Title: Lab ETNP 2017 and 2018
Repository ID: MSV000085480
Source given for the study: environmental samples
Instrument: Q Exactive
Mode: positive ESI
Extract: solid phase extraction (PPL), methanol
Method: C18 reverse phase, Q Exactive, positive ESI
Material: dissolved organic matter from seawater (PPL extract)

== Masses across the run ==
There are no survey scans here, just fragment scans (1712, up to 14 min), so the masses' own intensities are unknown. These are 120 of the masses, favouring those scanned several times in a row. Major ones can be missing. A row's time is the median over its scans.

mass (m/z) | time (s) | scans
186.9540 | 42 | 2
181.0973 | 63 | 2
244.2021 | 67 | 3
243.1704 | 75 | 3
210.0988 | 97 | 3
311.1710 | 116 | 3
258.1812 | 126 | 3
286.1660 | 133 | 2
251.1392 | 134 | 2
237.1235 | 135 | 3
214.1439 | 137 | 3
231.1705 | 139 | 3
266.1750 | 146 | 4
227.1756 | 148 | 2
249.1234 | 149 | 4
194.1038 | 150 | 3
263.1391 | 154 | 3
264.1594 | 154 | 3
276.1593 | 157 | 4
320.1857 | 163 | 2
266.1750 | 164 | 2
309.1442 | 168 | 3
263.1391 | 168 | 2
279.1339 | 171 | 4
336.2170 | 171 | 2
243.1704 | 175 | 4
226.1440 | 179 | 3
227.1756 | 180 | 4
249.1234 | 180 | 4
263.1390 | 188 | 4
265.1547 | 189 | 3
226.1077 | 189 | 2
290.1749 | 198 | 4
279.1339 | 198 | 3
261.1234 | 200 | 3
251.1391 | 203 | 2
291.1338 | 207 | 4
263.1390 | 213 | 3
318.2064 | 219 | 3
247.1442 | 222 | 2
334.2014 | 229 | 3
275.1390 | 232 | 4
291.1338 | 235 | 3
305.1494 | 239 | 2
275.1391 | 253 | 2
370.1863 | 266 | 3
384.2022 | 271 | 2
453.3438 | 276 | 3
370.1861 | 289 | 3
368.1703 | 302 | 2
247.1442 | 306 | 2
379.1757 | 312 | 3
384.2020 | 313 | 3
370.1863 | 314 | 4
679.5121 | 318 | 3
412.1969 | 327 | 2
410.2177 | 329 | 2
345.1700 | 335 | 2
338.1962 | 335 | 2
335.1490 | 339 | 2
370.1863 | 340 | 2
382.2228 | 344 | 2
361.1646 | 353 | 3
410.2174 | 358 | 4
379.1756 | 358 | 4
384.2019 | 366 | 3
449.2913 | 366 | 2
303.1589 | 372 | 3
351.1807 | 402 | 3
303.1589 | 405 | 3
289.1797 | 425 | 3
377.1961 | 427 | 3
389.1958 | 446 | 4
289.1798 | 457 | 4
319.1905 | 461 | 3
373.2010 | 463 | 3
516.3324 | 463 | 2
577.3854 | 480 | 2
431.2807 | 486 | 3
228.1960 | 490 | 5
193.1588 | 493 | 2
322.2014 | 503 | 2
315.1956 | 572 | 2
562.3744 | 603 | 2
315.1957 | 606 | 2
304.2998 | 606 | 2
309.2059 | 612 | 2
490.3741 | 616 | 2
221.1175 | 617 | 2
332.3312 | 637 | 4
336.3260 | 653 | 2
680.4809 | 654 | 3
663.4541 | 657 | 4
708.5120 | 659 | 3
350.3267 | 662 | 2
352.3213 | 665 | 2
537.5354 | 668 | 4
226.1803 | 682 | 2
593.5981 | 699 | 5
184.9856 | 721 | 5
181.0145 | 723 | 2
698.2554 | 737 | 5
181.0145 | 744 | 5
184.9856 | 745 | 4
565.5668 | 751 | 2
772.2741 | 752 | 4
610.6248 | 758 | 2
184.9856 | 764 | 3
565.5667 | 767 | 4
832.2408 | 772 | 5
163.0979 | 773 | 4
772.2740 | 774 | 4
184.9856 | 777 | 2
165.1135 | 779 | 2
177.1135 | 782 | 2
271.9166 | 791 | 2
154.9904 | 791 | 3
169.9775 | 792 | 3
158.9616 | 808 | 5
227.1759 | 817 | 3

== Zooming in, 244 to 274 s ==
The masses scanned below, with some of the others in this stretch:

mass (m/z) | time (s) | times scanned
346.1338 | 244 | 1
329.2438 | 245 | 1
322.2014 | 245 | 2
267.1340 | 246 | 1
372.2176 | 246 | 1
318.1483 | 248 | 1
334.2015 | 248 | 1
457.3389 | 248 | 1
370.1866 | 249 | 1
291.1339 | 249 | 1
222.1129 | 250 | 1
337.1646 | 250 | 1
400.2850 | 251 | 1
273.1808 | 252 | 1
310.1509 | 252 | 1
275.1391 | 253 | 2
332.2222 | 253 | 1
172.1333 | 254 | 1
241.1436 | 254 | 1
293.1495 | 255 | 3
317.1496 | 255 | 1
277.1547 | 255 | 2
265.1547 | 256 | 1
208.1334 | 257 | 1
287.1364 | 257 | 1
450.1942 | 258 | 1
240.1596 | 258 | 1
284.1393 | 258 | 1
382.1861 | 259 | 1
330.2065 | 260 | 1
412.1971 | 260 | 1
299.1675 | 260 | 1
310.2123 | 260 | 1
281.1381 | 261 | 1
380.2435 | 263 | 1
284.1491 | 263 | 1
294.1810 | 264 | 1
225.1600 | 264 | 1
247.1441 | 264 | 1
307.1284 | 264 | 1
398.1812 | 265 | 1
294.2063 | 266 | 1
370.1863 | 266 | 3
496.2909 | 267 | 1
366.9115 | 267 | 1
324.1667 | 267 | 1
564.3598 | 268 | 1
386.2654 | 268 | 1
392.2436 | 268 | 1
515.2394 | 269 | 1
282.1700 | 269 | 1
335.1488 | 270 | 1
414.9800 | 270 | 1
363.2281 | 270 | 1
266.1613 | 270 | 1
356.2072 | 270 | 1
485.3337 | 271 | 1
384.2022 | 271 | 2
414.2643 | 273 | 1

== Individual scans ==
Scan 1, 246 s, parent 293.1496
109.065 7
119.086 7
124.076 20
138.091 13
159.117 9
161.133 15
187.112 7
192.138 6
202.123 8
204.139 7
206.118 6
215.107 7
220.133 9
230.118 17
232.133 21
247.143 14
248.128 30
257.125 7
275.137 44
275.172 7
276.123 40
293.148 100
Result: Likely formula C15H20N2O4 ([M+H]+, ion C15H21N2O4+).
Peaks:
  109.065 = C7H9O+
  119.086 = C9H11+
  124.076 = C7H10NO+
  138.091 = C8H12NO+
  159.117 = C12H15+
  161.133 = C12H17+
  187.112 = C13H15O+
  192.138 = C12H18NO+
  202.123 = C13H16NO+ (loss of C2H5NO3)
  204.139 = C13H18NO+ (loss of C2H3NO3)
  206.118 = C12H16NO2+ (loss of C3H5NO2)
  215.107 = C14H15O2+ (loss of CH6N2O2)
  220.133 = C13H18NO2+ (loss of C2H3NO2)
  230.118 = C14H16NO2+ (loss of CH5NO2)
  232.133 = C14H18NO2+ (loss of CH3NO2)
  247.143 = C14H19N2O2+ (loss of CH2O2)
  248.128 = C14H18NO3+ (loss of CH3NO)
  276.123 = C15H18NO4+ (loss of NH3)
  293.148 = C15H21N2O4+ (precursor)
Possible structures for C15H20N2O4 [M+H]+ (probability):
  Bripiodionen, CC(C)C1OC(=C2C(=O)C(CC(N)=O)N=C2O)C=CC1C: 0.17
  Epiderstatin, CC1CC(C)C(O)=NC1=CC(=O)CC1CC(=O)N=C(O)C1: 0.09
  other: 0.74

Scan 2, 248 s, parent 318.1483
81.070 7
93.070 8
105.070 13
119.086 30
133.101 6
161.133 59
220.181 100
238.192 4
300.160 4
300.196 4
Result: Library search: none. Candidate ion formulas, none certain: C13H24N3O4S+ 0.73. If right, neutral C13H23N3O4S, [M+H]+. If C13H24N3O4S+: assigned ions: 238.192 C13H24N3O+, 220.181 C13H22N3+, 161.133 C12H17+, 133.101 C10H13+, 119.086 C9H11+, 105.070 C8H9+, 93.070 C7H9+, 81.070 C6H9+.

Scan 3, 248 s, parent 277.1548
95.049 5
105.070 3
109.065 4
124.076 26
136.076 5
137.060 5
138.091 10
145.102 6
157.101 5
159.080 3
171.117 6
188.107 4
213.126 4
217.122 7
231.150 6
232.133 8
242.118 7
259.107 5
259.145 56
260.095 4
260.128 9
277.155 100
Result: Ion formula C15H21N2O3+; adduct and structure open.
Peaks:
  95.049 = C6H7O+
  105.070 = C8H9+
  109.065 = C7H9O+
  124.076 = C7H10NO+
  136.076 = C8H10NO+
  137.060 = C8H9O2+
  138.091 = C8H12NO+
  145.102 = C11H13+
  157.101 = C12H13+
  159.080 = C11H11O+
  171.117 = C13H15+
  188.107 = C12H14NO+ (loss of C3H7NO2)
  217.122 = C14H17O2+ (loss of CH4N2O)
  231.150 = C14H19N2O+ (loss of CH2O2)
  232.133 = C14H18NO2+ (loss of CH3NO)
  242.118 = C15H16NO2+ (loss of H2O + NH3)
  259.145 = C15H19N2O2+ (loss of H2O)
  260.128 = C15H18NO3+ (loss of NH3)
  277.155 = C15H21N2O3+ (precursor)

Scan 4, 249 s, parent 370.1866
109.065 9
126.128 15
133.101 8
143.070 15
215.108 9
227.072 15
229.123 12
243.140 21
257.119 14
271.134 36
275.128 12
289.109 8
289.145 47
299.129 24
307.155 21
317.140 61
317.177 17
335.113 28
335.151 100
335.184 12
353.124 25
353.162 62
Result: Likely formula C18H24O7 ([M+NH4]+, ion C18H28NO7+).

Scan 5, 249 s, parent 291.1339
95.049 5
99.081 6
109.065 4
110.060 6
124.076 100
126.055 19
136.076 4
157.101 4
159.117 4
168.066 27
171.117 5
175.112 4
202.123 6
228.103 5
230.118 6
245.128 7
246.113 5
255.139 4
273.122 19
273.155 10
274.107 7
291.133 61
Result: Ion formula C15H19N2O4+; adduct and structure open.
Peaks:
  95.049 = C6H7O+
  99.081 = C6H11O+
  109.065 = C7H9O+
  110.060 = C6H8NO+
  124.076 = C7H10NO+
  126.055 = C6H8NO2+
  136.076 = C8H10NO+
  157.101 = C12H13+
  159.117 = C12H15+
  168.066 = C8H10NO3+
  171.117 = C13H15+
  175.112 = C12H15O+
  202.123 = C13H16NO+ (loss of C2H3NO3)
  228.103 = C14H14NO2+ (loss of CH5NO2)
  230.118 = C14H16NO2+ (loss of CH3NO2)
  245.128 = C14H17N2O2+ (loss of CH2O2)
  246.113 = C14H16NO3+ (loss of CH3NO)
  274.107 = C15H16NO4+ (loss of NH3)
  291.133 = C15H19N2O4+ (precursor)

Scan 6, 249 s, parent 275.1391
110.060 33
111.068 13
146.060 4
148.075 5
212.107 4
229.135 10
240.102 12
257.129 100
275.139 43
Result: Ion formula C15H19N2O3+; adduct and structure open.
Peaks:
  110.060 = C6H8NO+
  146.060 = C9H8NO+
  148.075 = C9H10NO+
  212.107 = C14H14NO+ (loss of CH5NO2)
  240.102 = C15H14NO2+ (loss of H2O + NH3)
  257.129 = C15H17N2O2+ (loss of H2O)
  275.139 = C15H19N2O3+ (precursor)

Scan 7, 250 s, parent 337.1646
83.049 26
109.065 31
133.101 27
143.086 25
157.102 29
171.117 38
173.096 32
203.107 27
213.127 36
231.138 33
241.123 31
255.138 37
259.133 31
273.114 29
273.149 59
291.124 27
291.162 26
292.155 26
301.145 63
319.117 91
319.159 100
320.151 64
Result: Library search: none. No formula scored well. Mass differences fit 2 H2O to 301.145, CH2O2 + H2O to 273.149, C6H12O6 to 157.102. By mass alone: 171.117 C13H15+, 157.102 C12H13+, 143.086 C11H11+, 133.101 C10H13+, 109.065 C7H9O+, 83.049 C5H7O+.

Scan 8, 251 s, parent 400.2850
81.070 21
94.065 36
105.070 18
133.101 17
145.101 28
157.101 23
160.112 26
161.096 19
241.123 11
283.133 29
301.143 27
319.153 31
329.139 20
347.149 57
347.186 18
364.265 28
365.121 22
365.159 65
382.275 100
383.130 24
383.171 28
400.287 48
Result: Best ion formula, uncertain: C25H38NO3+.
Peaks:
  81.070 = C6H9+
  94.065 = C6H8N+
  105.070 = C8H9+
  133.101 = C10H13+
  145.101 = C11H13+
  157.101 = C12H13+
  160.112 = C11H14N+
  161.096 = C11H13O+
  241.123 = C16H17O2+
  364.265 = C25H34NO+ (loss of 2 H2O)
  382.275 = C25H36NO2+ (loss of H2O)
  400.287 = C25H38NO3+ (precursor)

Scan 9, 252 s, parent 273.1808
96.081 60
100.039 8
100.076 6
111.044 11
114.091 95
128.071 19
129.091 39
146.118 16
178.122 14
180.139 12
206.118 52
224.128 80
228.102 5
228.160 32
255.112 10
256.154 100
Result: Likely formula C13H24N2O4 ([M+H]+, ion C13H25N2O4+). Likely class: Fatty Acyls.
Peaks:
  96.081 = C6H10N+
  100.039 = C4H6NO2+
  100.076 = C5H10NO+
  111.044 = C6H7O2+
  114.091 = C6H12NO+
  128.071 = C6H10NO2+
  129.091 = C7H13O2+
  146.118 = C7H16NO2+
  178.122 = C11H16NO+
  180.139 = C11H18NO+ (loss of C2H7NO3)
  206.118 = C12H16NO2+
  224.128 = C12H18NO3+
  228.160 = C12H22NO3+ (loss of CH3NO)
  256.154 = C13H22NO4+ (loss of NH3)
Possible structures for C13H24N2O4 [M+H]+ (probability):
  COC(=O)CCCCCNC(=O)CCCCC(N)=O (in silico): 0.19
  other: 0.81

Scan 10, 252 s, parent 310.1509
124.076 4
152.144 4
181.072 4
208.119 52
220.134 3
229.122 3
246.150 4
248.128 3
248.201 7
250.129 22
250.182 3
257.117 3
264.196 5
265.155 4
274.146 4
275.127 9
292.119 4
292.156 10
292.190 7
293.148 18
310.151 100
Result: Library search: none. No formula scored well. Mass differences fit C2H4O2 to 250.129. By mass alone: 152.144 C10H18N+, 124.076 C7H10NO+.

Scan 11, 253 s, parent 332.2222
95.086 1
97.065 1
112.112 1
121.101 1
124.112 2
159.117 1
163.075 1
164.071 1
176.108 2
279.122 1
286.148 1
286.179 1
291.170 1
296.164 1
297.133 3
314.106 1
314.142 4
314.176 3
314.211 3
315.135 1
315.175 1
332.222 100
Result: Best ion formula, uncertain: C20H30NO3+.
Peaks:
  95.086 = C7H11+
  97.065 = C6H9O+
  112.112 = C7H14N+
  121.101 = C9H13+
  124.112 = C8H14N+
  159.117 = C12H15+
  163.075 = C10H11O2+
  164.071 = C9H10NO2+
  176.108 = C11H14NO+
  286.179 = C18H24NO2+ (loss of C2H6O)
  314.211 = C20H28NO2+ (loss of H2O)
  332.222 = C20H30NO3+ (precursor)

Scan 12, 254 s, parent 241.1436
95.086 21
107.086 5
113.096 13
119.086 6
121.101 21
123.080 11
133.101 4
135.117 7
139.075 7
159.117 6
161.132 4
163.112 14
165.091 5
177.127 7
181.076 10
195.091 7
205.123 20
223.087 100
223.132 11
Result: Likely formula C13H20O4 ([M+H]+, ion C13H21O4+).

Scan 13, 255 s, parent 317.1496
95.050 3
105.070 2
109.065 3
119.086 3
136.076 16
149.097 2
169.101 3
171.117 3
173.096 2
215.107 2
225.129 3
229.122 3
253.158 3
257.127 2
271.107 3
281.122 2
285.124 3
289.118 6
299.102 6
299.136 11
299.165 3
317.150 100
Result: Likely formula C17H20N2O4 ([M+H]+, ion C17H21N2O4+).
Peaks:
  95.050 = C6H7O+
  105.070 = C8H9+
  109.065 = C7H9O+
  119.086 = C9H11+
  136.076 = C8H10NO+
  149.097 = C10H13O+
  169.101 = C13H13+
  171.117 = C13H15+
  173.096 = C12H13O+
  215.107 = C14H15O2+
  229.122 = C15H17O2+ (loss of C2H4N2O2)
  271.107 = C15H15N2O3+ (loss of C2H6O)
  285.124 = C16H17N2O3+ (loss of CH4O)
  289.118 = C15H17N2O4+ (loss of C2H4)
  317.150 = C17H21N2O4+ (precursor)

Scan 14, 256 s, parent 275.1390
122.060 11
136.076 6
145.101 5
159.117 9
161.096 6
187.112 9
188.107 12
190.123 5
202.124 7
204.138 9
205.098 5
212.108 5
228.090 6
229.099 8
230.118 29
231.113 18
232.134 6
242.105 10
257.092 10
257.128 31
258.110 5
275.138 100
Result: Ion formula C15H19N2O3+; adduct and structure open.
Peaks:
  122.060 = C7H8NO+
  136.076 = C8H10NO+
  145.101 = C11H13+
  159.117 = C12H15+
  161.096 = C11H13O+
  187.112 = C13H15O+ (loss of C2H4N2O2)
  188.107 = C12H14NO+ (loss of C3H5NO2)
  190.123 = C12H16NO+ (loss of C3H3NO2)
  204.138 = C13H18NO+ (loss of C2HNO2)
  205.098 = C11H13N2O2+ (loss of C4H6O)
  212.108 = C14H14NO+ (loss of CH5NO2)
  228.090 = C13H12N2O2+•
  230.118 = C14H16NO2+ (loss of CH3NO)
  231.113 = C13H15N2O2+ (loss of C2H4O)
  232.134 = C14H18NO2+ (loss of HNCO)
  242.105 = C14H14N2O2+•
  257.128 = C15H17N2O2+ (loss of H2O)
  275.138 = C15H19N2O3+ (precursor)

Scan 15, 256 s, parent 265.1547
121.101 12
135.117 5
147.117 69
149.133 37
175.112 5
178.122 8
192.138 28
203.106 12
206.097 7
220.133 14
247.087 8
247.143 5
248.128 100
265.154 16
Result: Ion formula C14H21N2O3+; adduct and structure open.
Peaks:
  121.101 = C9H13+
  135.117 = C10H15+
  147.117 = C11H15+
  149.133 = C11H17+
  175.112 = C12H15O+ (loss of C2H6N2O2)
  178.122 = C11H16NO+ (loss of C3H5NO2)
  192.138 = C12H18NO+ (loss of C2H3NO2)
  203.106 = C13H15O2+ (loss of CH6N2O)
  220.133 = C13H18NO2+ (loss of CH3NO)
  248.128 = C14H18NO3+ (loss of NH3)
  265.154 = C14H21N2O3+ (precursor)

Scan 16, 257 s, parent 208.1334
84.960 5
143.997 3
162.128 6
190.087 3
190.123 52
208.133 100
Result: Ion formula C12H18NO2+; adduct and structure open. A better scan would help confirm this.
Peaks:
  162.128 = C11H16N+ (loss of CH2O2)
  190.123 = C12H16NO+ (loss of H2O)
  208.133 = C12H18NO2+ (precursor)

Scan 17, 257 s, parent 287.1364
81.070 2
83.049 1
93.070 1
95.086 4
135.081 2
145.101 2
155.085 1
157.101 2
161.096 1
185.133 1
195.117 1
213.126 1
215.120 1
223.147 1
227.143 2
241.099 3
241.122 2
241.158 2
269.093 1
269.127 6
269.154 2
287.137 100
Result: Best ion formula, uncertain: C14H20N2NaO3+.
Peaks:
  81.070 = C6H9+
  83.049 = C5H7O+
  93.070 = C7H9+
  95.086 = C7H11+
  135.081 = C9H11O+
  145.101 = C11H13+
  155.085 = C12H11+
  157.101 = C12H13+
  161.096 = C11H13O+
  213.126 = C13H18NaO+ (loss of CH2N2O2)
  269.127 = C14H18N2NaO2+ (loss of H2O)
  287.137 = C14H20N2NaO3+ (precursor)
Possible structures for C14H20N2O3 [M+Na]+ (probability):
  Vorinostat, O=C(CCCCCCC(=O)Nc1ccccc1)NO: 0.24
  other: 0.76

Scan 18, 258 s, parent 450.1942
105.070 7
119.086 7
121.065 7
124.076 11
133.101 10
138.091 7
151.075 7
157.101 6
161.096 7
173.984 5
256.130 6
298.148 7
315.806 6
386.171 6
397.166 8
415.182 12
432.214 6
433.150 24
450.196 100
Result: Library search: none. No formula scored well. By mass alone: 157.101 C12H13+, 133.101 C10H13+, 124.076 C7H10NO+, 121.065 C8H9O+, 119.086 C9H11+, 105.070 C8H9+.

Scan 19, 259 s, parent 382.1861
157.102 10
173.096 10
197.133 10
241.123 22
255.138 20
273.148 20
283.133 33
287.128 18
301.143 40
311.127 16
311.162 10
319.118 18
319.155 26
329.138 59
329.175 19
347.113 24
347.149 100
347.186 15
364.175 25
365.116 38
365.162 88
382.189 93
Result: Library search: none. No formula scored well. Mass differences fit H2O to 364.175, H2O + NH3 to 347.149. By mass alone: 157.102 C12H13+.

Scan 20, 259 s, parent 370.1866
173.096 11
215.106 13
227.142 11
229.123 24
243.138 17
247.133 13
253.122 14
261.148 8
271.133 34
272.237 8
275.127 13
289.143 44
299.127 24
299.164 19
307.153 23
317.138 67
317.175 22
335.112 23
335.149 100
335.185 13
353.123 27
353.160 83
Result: Likely formula C18H24O7 ([M+NH4]+, ion C18H28NO7+).
Peaks:
  173.096 = C12H13O+
  227.142 = C16H19O+
  229.123 = C15H17O2+
  243.138 = C16H19O2+
  247.133 = C15H19O3+
  253.122 = C17H17O2+
  261.148 = C16H21O3+
  271.133 = C17H19O3+
  275.127 = C16H19O4+
  289.143 = C17H21O4+
  299.127 = C18H19O4+
  307.153 = C17H23O5+ (loss of CH5NO2)
  317.138 = C18H21O5+ (loss of 2 H2O + NH3)
  335.149 = C18H23O6+ (loss of H2O + NH3)
  353.160 = C18H25O7+ (loss of NH3)

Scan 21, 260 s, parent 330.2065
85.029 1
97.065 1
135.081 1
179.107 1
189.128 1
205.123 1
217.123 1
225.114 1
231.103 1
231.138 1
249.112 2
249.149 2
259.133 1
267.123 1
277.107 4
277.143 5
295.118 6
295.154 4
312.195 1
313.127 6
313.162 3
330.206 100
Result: Best ion formula, uncertain: C20H28NO3+.

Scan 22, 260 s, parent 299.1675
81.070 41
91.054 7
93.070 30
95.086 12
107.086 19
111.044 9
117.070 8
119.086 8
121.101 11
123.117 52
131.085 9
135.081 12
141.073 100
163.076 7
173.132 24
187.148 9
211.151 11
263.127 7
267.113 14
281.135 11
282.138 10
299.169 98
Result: Best ion formula, uncertain: C16H27O3S+. A better scan would help confirm this.
Peaks:
  81.070 = C6H9+
  91.054 = C7H7+
  93.070 = C7H9+
  95.086 = C7H11+
  107.086 = C8H11+
  111.044 = C6H7O2+
  117.070 = C9H9+
  119.086 = C9H11+
  121.101 = C9H13+
  123.117 = C9H15+
  131.085 = C10H11+
  135.081 = C9H11O+
  141.073 = C8H13S+
  163.076 = C10H11O2+
  173.132 = C13H17+
  187.148 = C14H19+
  211.151 = C13H23S+ (loss of C3H4O3)
  299.169 = C16H27O3S+ (precursor)

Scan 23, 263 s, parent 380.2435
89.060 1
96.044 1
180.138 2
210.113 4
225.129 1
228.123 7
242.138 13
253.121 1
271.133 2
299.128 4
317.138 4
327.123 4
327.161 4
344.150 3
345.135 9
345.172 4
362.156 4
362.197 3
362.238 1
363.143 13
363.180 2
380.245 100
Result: Best ion formula, uncertain: C21H34NO5+. Another ion of the same compound would help confirm this.

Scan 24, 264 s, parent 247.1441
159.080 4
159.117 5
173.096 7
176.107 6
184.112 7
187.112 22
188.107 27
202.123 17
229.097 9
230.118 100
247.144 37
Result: Ion formula C14H19N2O2+; adduct and structure open.
Peaks:
  159.080 = C11H11O+ (loss of C3H8N2O)
  159.117 = C12H15+ (loss of C2H4N2O2)
  173.096 = C12H13O+ (loss of C2H6N2O)
  176.107 = C11H14NO+ (loss of C3H5NO)
  184.112 = C13H14N+ (loss of CH5NO2)
  187.112 = C13H15O+ (loss of CH4N2O)
  188.107 = C12H14NO+ (loss of C2H5NO)
  202.123 = C13H16NO+ (loss of CH3NO)
  230.118 = C14H16NO2+ (loss of NH3)
  247.144 = C14H19N2O2+ (precursor)

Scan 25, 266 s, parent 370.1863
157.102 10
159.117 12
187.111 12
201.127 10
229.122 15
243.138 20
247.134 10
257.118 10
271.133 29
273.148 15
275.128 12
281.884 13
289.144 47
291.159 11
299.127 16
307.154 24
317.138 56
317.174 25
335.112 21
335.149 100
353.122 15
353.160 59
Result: Likely formula C18H24O7 ([M+NH4]+, ion C18H28NO7+).
Peaks:
  157.102 = C12H13+
  159.117 = C12H15+
  187.111 = C13H15O+
  201.127 = C14H17O+
  229.122 = C15H17O2+
  243.138 = C16H19O2+
  247.134 = C15H19O3+
  257.118 = C16H17O3+
  271.133 = C17H19O3+
  273.148 = C17H21O3+
  275.128 = C16H19O4+
  289.144 = C17H21O4+
  291.159 = C17H23O4+ (loss of CH5NO3)
  299.127 = C18H19O4+
  307.154 = C17H23O5+ (loss of CH5NO2)
  317.138 = C18H21O5+ (loss of 2 H2O + NH3)
  335.149 = C18H23O6+ (loss of H2O + NH3)
  353.160 = C18H25O7+ (loss of NH3)

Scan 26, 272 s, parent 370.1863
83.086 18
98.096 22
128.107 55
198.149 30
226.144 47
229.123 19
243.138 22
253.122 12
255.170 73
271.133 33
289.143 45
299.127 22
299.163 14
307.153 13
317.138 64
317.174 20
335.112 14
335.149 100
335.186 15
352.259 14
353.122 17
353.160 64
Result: Ion formula C18H28NO7+; adduct and structure open.
Peaks:
  83.086 = C6H11+
  198.149 = C11H20NO2+
  226.144 = C12H20NO3+
  229.123 = C15H17O2+
  243.138 = C16H19O2+
  253.122 = C17H17O2+
  271.133 = C17H19O3+
  289.143 = C17H21O4+
  299.127 = C18H19O4+
  307.153 = C17H23O5+ (loss of CH5NO2)
  317.138 = C18H21O5+ (loss of 2 H2O + NH3)
  335.149 = C18H23O6+ (loss of H2O + NH3)
  353.160 = C18H25O7+ (loss of NH3)

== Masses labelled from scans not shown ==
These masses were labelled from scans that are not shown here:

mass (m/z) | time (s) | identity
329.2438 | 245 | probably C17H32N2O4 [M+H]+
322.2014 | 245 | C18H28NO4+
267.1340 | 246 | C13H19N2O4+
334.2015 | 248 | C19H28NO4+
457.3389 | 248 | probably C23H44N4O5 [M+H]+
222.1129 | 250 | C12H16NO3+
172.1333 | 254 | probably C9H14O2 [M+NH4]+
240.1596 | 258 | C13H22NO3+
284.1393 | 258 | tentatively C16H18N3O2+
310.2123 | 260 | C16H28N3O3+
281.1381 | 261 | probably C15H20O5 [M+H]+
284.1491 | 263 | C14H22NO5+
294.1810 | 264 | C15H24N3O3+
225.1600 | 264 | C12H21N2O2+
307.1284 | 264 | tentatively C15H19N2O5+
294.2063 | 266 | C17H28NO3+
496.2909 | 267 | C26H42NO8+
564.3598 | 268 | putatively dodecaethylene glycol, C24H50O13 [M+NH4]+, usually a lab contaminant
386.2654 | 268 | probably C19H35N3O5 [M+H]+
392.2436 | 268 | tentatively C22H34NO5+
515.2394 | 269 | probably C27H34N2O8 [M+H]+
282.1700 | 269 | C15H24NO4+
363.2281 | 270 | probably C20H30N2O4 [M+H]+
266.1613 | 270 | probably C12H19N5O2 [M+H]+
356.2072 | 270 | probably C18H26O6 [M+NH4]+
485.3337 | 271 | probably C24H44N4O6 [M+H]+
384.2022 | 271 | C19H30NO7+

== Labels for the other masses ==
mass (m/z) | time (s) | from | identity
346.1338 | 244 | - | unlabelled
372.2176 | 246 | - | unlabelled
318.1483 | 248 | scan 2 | unlabelled
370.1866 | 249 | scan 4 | probably C18H24O7 [M+NH4]+
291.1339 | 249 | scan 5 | C15H19N2O4+
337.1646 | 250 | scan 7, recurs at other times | unlabelled (perhaps background, or a peak's tail)
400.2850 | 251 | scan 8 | tentatively C25H38NO3+
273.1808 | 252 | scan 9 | probably C13H24N2O4 [M+H]+
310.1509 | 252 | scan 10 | unlabelled
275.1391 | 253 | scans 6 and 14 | C15H19N2O3+
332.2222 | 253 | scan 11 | tentatively C20H30NO3+
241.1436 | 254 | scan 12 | probably C13H20O4 [M+H]+
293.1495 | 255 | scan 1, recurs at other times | probably C15H20N2O4 [M+H]+ (perhaps background, or a peak's tail)
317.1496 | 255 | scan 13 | probably C17H20N2O4 [M+H]+
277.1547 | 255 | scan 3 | C15H21N2O3+
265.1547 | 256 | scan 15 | C14H21N2O3+
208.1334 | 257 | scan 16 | probably C12H18NO2+
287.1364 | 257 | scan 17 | tentatively C14H20N2NaO3+
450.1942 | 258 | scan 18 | unlabelled
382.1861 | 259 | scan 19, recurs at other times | unlabelled (perhaps background, or a peak's tail)
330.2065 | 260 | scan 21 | tentatively C20H28NO3+
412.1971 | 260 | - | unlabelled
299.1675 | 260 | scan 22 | tentatively C16H27O3S+
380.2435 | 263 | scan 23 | tentatively C21H34NO5+
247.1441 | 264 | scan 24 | C14H19N2O2+
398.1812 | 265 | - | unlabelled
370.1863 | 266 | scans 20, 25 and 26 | probably C18H24O7 [M+NH4]+
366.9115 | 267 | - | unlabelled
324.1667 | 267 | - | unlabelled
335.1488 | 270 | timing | probably [M+H-H2O]+ of the molecule that gives 370.1863 (C18H24O7)
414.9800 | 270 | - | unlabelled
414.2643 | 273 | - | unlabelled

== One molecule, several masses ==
- At 266 s, 2 masses probably come from one molecule, C18H24O7: 370.1863 [M+NH4]+ and 335.1488 [M+H-H2O]+.